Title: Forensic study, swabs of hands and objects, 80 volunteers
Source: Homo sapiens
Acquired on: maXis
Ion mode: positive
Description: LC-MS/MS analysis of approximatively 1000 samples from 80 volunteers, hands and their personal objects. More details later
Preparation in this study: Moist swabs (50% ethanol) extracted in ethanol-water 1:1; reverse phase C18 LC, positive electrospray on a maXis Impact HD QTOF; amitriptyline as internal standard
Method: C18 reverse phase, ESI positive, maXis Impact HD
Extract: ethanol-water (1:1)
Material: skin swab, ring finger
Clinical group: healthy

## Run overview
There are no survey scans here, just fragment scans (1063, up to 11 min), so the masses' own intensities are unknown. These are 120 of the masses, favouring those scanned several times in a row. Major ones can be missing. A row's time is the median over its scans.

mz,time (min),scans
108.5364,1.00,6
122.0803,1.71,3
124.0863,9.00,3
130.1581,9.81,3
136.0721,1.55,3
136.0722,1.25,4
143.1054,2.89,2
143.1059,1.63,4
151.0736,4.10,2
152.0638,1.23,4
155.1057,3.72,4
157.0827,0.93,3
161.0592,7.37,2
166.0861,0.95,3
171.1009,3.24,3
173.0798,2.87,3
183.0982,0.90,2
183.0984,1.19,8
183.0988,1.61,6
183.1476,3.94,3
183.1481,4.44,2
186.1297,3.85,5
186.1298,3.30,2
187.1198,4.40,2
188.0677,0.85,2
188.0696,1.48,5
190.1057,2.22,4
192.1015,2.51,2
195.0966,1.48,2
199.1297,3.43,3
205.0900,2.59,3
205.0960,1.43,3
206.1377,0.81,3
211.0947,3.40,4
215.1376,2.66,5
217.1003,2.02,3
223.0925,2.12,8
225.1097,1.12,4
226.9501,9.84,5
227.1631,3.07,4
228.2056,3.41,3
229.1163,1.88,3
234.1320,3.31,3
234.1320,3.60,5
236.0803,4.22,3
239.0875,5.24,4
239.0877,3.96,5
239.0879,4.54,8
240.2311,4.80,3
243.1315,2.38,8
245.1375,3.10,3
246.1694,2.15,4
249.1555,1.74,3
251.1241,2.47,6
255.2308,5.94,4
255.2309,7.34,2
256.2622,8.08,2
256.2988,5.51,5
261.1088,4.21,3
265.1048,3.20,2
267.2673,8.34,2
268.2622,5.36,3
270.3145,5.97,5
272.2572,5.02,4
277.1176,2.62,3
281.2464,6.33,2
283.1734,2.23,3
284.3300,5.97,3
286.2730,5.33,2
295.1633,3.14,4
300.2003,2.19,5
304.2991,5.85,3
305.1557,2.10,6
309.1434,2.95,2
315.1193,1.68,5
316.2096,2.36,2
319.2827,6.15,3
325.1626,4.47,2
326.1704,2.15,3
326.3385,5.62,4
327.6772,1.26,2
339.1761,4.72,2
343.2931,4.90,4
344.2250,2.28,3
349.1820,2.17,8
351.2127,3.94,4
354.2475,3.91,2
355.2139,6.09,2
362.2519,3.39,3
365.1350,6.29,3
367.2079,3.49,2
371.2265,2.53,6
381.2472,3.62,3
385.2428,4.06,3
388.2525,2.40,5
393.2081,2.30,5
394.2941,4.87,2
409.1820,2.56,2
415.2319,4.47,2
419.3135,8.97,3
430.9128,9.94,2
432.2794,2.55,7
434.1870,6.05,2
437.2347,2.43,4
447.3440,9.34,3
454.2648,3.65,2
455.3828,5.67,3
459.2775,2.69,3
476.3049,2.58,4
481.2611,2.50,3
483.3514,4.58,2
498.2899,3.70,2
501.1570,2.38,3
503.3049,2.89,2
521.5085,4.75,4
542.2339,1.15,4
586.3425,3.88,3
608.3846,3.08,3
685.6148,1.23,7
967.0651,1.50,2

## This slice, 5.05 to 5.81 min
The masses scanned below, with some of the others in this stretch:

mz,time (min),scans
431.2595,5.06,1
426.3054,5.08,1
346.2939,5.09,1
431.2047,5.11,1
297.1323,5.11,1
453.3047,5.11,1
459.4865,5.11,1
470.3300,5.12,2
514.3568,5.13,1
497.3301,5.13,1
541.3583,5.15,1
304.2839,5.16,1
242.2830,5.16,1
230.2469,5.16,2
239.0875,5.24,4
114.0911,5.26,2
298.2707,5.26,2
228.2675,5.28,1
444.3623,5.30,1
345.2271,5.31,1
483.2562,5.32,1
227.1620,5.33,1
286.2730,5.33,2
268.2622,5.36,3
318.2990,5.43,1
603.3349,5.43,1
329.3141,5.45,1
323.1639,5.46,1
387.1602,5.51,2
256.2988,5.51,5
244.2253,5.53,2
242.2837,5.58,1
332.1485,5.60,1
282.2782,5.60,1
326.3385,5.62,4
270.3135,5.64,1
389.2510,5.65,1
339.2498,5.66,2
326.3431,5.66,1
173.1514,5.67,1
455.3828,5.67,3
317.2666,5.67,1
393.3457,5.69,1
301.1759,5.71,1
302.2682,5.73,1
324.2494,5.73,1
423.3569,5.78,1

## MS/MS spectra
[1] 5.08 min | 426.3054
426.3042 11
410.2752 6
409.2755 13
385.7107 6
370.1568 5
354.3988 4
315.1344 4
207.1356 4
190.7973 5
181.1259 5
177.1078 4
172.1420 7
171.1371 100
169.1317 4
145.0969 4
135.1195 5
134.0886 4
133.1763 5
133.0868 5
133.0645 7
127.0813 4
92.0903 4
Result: Likely formula C20H40O8 ([M+NH4]+, ion C20H44NO8+). Likely class: Fatty Acyls. A better scan would help confirm this.
Peak formulas, by exact mass:
  133.0645 C9H9O+
  171.1371 C10H19O2+
  409.2755 C20H41O8+ (NH3 lost)
  410.2752 C19H40NO8+ (CH4 lost)
  426.3042 precursor
Chance of each structure for C20H40O8 [M+NH4]+:
  CCCCCCCC(=O)OCCOCCOCCOCCOCCOCCO: 0.26
  CCCCC(CC)C(=O)OCCOCCOCCOCCOCCOCCO: 0.21
  not listed: 0.53

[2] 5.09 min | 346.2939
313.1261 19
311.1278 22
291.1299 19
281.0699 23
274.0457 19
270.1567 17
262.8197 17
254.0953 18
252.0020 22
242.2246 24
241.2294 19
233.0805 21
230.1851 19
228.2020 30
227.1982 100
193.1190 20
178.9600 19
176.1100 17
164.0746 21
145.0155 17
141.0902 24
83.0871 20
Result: Best ion formula, uncertain: C19H40NO4+. Some main peaks are unassigned, so the spectrum may be mixed.

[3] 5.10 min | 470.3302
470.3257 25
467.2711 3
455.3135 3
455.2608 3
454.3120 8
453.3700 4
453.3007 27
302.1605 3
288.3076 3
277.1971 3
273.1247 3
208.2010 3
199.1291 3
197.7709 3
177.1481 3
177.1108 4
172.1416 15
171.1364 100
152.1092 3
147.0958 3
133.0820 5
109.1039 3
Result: Ranked ion formulas (unconfirmed): C26H48NO4S+ 0.11.

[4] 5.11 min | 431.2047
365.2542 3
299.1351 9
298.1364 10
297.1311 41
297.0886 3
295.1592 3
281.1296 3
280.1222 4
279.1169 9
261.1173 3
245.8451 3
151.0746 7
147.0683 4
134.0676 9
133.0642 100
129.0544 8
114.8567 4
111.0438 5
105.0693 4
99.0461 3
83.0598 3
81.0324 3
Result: Likely formula C24H30O7 ([M+H]+, ion C24H31O7+). Likely class: Benzene and substituted derivatives.
Peak formulas, by exact mass:
  111.0438 C6H7O2+
  129.0544 C6H9O3+
  133.0642 C9H9O+
  151.0746 C9H11O2+
  297.1311 C15H21O6+

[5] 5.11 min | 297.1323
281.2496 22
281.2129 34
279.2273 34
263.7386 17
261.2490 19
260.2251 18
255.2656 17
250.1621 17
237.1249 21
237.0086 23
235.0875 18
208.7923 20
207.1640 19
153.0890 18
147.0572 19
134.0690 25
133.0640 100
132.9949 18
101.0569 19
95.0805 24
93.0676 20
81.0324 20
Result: Best ion formula, uncertain: C15H21O6+. A better scan would help confirm this. Some main peaks are unassigned, so the spectrum may be mixed.

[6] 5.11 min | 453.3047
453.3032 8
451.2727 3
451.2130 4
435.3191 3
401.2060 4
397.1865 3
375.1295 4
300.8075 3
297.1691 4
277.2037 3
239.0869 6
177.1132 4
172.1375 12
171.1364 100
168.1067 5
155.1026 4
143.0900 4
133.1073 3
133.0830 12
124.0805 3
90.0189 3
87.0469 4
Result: Best ion formula, uncertain: C22H45O9+.
Peak formulas, by exact mass:
  171.1364 C10H19O2+
  453.3032 precursor

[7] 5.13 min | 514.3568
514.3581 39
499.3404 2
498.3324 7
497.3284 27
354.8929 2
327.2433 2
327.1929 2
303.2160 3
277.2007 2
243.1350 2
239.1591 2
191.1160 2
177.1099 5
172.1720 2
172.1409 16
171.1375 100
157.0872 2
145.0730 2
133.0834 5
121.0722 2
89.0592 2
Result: Likely formula C24H48O10 ([M+NH4]+, ion C24H52NO10+).
Peak formulas, by exact mass:
  171.1375 C10H19O2+
  497.3284 C24H49O10+ (NH3 lost)
  514.3581 precursor
Chance of each structure for C24H48O10 [M+NH4]+:
  CCCCCCCC(=O)OCCOCCOCCOCCOCCOCCOCCOCCO: 0.42
  CCCCC(CC)C(=O)OCCOCCOCCOCCOCCOCCOCCOCCO: 0.23
  not listed: 0.35

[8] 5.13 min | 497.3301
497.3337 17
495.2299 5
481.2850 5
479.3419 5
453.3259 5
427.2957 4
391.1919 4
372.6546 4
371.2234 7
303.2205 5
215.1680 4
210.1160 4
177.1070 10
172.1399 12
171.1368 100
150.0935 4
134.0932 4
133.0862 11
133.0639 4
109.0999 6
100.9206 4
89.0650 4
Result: Comes out with scan 7, and the two masses fit one molecule, C24H48O10, as [M+NH4]+ there and [M+H]+ here. So this ion is probably C24H49O10+.
Peak formulas, by exact mass:
  109.0999 C8H13+
  133.0862 C6H13O3+
  171.1368 C10H19O2+
  497.3337 precursor

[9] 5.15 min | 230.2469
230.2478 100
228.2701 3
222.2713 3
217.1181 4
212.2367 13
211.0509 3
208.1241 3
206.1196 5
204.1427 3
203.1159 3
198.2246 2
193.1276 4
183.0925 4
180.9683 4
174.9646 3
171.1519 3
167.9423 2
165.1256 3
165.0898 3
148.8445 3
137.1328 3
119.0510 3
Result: Composition C14H32NO+; not identified further.

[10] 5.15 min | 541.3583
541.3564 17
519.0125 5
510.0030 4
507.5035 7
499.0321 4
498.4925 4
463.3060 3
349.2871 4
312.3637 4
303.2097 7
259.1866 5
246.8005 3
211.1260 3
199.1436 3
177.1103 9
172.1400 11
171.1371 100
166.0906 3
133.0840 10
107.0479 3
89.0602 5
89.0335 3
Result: Best ion formula, uncertain: C26H53O11+.
Peak formulas, by exact mass:
  89.0602 C4H9O2+
  171.1371 C10H19O2+
  541.3564 precursor
Chance of each structure for C26H52O11 [M+H]+:
  CCCCCCCC(=O)OCCOCCOCCOCCOCCOCCOCCOCCOCCO: 0.06
  CCCCC(CC)C(=O)OCCOCCOCCOCCOCCOCCOCCOCCOCCO: 0.04
  not listed: 0.90

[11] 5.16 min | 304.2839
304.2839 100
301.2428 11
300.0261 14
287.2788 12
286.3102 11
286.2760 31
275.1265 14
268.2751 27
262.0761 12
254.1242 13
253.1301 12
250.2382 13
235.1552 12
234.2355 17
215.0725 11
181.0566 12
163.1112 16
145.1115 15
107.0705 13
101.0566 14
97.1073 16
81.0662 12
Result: Composition C17H38NO3+; not identified further. Some main peaks are unassigned, so the spectrum may be mixed.

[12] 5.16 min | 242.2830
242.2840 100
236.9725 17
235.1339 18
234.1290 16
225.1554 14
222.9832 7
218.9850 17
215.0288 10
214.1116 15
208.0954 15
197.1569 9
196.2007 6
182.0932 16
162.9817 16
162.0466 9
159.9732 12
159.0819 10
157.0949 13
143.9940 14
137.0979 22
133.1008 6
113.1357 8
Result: Best ion formula, uncertain: C16H36N+. Some main peaks are unassigned, so the spectrum may be mixed.

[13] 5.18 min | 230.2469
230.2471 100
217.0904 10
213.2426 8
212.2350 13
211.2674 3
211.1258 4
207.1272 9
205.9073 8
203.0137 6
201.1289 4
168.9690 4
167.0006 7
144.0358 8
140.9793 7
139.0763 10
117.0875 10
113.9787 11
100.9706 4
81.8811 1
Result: Best ion formula, uncertain: C14H32NO+.

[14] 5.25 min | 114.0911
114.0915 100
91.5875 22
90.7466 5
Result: Composition C6H12NO+; not identified further. A better scan would help confirm this.

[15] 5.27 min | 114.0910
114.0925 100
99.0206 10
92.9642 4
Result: Composition C6H12NO+; not identified further. A better scan would help confirm this.

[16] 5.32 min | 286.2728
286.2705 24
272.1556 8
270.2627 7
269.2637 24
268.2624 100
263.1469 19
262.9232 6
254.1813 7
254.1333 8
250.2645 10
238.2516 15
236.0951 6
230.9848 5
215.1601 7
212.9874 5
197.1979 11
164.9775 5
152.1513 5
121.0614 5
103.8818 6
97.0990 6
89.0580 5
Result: Composition C17H36NO2+; not identified further.
Peak formulas, by exact mass:
  238.2516 C16H32N+ (CH4O2 lost)
  268.2624 C17H34NO+ (H2O lost)
  286.2705 precursor

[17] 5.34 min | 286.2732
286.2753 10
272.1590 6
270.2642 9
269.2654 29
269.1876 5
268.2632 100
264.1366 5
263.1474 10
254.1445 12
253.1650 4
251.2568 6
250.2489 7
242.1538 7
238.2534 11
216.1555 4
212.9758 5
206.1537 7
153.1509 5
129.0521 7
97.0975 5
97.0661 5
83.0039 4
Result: Likely formula C17H35NO2 ([M+H]+, ion C17H36NO2+).
Peak formulas, by exact mass:
  238.2534 C16H32N+ (CH4O2 lost)
  268.2632 C17H34NO+ (H2O lost)
  286.2753 precursor

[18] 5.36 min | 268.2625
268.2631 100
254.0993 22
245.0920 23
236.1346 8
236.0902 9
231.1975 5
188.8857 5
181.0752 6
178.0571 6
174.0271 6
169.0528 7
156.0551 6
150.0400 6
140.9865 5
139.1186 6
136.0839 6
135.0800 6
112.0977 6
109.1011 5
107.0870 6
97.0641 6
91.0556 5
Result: Best ion formula, uncertain: C17H34NO+. A better scan would help confirm this.

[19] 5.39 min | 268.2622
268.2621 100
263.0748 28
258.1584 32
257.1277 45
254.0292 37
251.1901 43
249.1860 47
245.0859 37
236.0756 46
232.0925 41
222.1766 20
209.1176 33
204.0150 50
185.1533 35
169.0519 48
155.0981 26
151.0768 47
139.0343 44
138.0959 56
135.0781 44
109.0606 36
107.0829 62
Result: Best ion formula, uncertain: C17H34NO+. A better scan would help confirm this. Some main peaks are unassigned, so the spectrum may be mixed.

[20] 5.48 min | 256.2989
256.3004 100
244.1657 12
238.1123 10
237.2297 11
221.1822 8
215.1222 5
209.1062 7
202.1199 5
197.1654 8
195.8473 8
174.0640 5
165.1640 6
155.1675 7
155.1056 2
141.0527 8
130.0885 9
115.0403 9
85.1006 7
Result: Small ions: 85.1006 C6H13+.

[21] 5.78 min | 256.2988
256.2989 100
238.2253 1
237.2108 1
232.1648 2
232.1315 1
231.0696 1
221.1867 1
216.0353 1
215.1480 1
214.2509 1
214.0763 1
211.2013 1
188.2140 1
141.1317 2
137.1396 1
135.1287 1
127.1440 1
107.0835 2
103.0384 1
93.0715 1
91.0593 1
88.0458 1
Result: Best ion formula, uncertain: C17H38N+.

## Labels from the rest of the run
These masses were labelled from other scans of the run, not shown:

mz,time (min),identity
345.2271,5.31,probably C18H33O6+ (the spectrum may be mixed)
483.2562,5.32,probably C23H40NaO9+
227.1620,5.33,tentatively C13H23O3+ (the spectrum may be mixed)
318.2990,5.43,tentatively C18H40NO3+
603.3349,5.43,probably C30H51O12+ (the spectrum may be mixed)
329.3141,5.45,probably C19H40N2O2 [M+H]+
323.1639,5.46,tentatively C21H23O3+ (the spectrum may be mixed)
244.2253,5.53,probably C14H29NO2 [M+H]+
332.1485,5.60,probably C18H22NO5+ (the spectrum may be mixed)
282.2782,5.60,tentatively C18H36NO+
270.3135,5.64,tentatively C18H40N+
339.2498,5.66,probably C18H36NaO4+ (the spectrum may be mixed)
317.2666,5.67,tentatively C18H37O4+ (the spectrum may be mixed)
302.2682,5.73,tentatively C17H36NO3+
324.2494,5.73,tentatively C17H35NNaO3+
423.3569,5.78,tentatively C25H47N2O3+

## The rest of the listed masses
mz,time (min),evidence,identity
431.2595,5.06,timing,probably [M+Na]+ of the molecule that gives 426.3054 (C20H40O8)
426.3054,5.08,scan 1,probably C20H40O8 [M+NH4]+
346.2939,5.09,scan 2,tentatively C19H40NO4+ (the spectrum may be mixed)
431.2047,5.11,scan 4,probably C24H30O7 [M+H]+
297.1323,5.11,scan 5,tentatively C15H21O6+ (the spectrum may be mixed)
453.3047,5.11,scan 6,tentatively C22H45O9+
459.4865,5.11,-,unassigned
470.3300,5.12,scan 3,unassigned
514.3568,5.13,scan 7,probably C24H48O10 [M+NH4]+
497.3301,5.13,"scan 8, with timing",probably [M+H]+ of the molecule that gives 514.3568 (C24H48O10)
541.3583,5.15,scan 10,tentatively C26H53O11+
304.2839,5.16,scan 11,probably C17H38NO3+ (the spectrum may be mixed)
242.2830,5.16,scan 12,tentatively C16H36N+ (the spectrum may be mixed)
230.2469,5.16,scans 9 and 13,probably C14H32NO+
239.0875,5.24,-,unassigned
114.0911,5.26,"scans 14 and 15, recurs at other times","probably C6H12NO+ (perhaps background, or a peak's tail)"
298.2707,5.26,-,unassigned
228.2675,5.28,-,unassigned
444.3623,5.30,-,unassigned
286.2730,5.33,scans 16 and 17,probably C17H35NO2 [M+H]+
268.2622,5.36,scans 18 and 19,tentatively C17H34NO+
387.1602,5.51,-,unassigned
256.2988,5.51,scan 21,tentatively C17H38N+
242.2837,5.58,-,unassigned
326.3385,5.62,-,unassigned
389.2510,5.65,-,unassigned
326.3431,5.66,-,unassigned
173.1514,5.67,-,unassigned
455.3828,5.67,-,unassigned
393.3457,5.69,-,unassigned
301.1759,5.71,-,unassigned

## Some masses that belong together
- At 5.08 min, 2 masses probably come from one molecule, C20H40O8: 426.3054 [M+NH4]+ and 431.2595 [M+Na]+.
- At 5.13 min, 2 masses probably come from one molecule, C24H48O10: 514.3568 [M+NH4]+ and 497.3301 [M+H]+.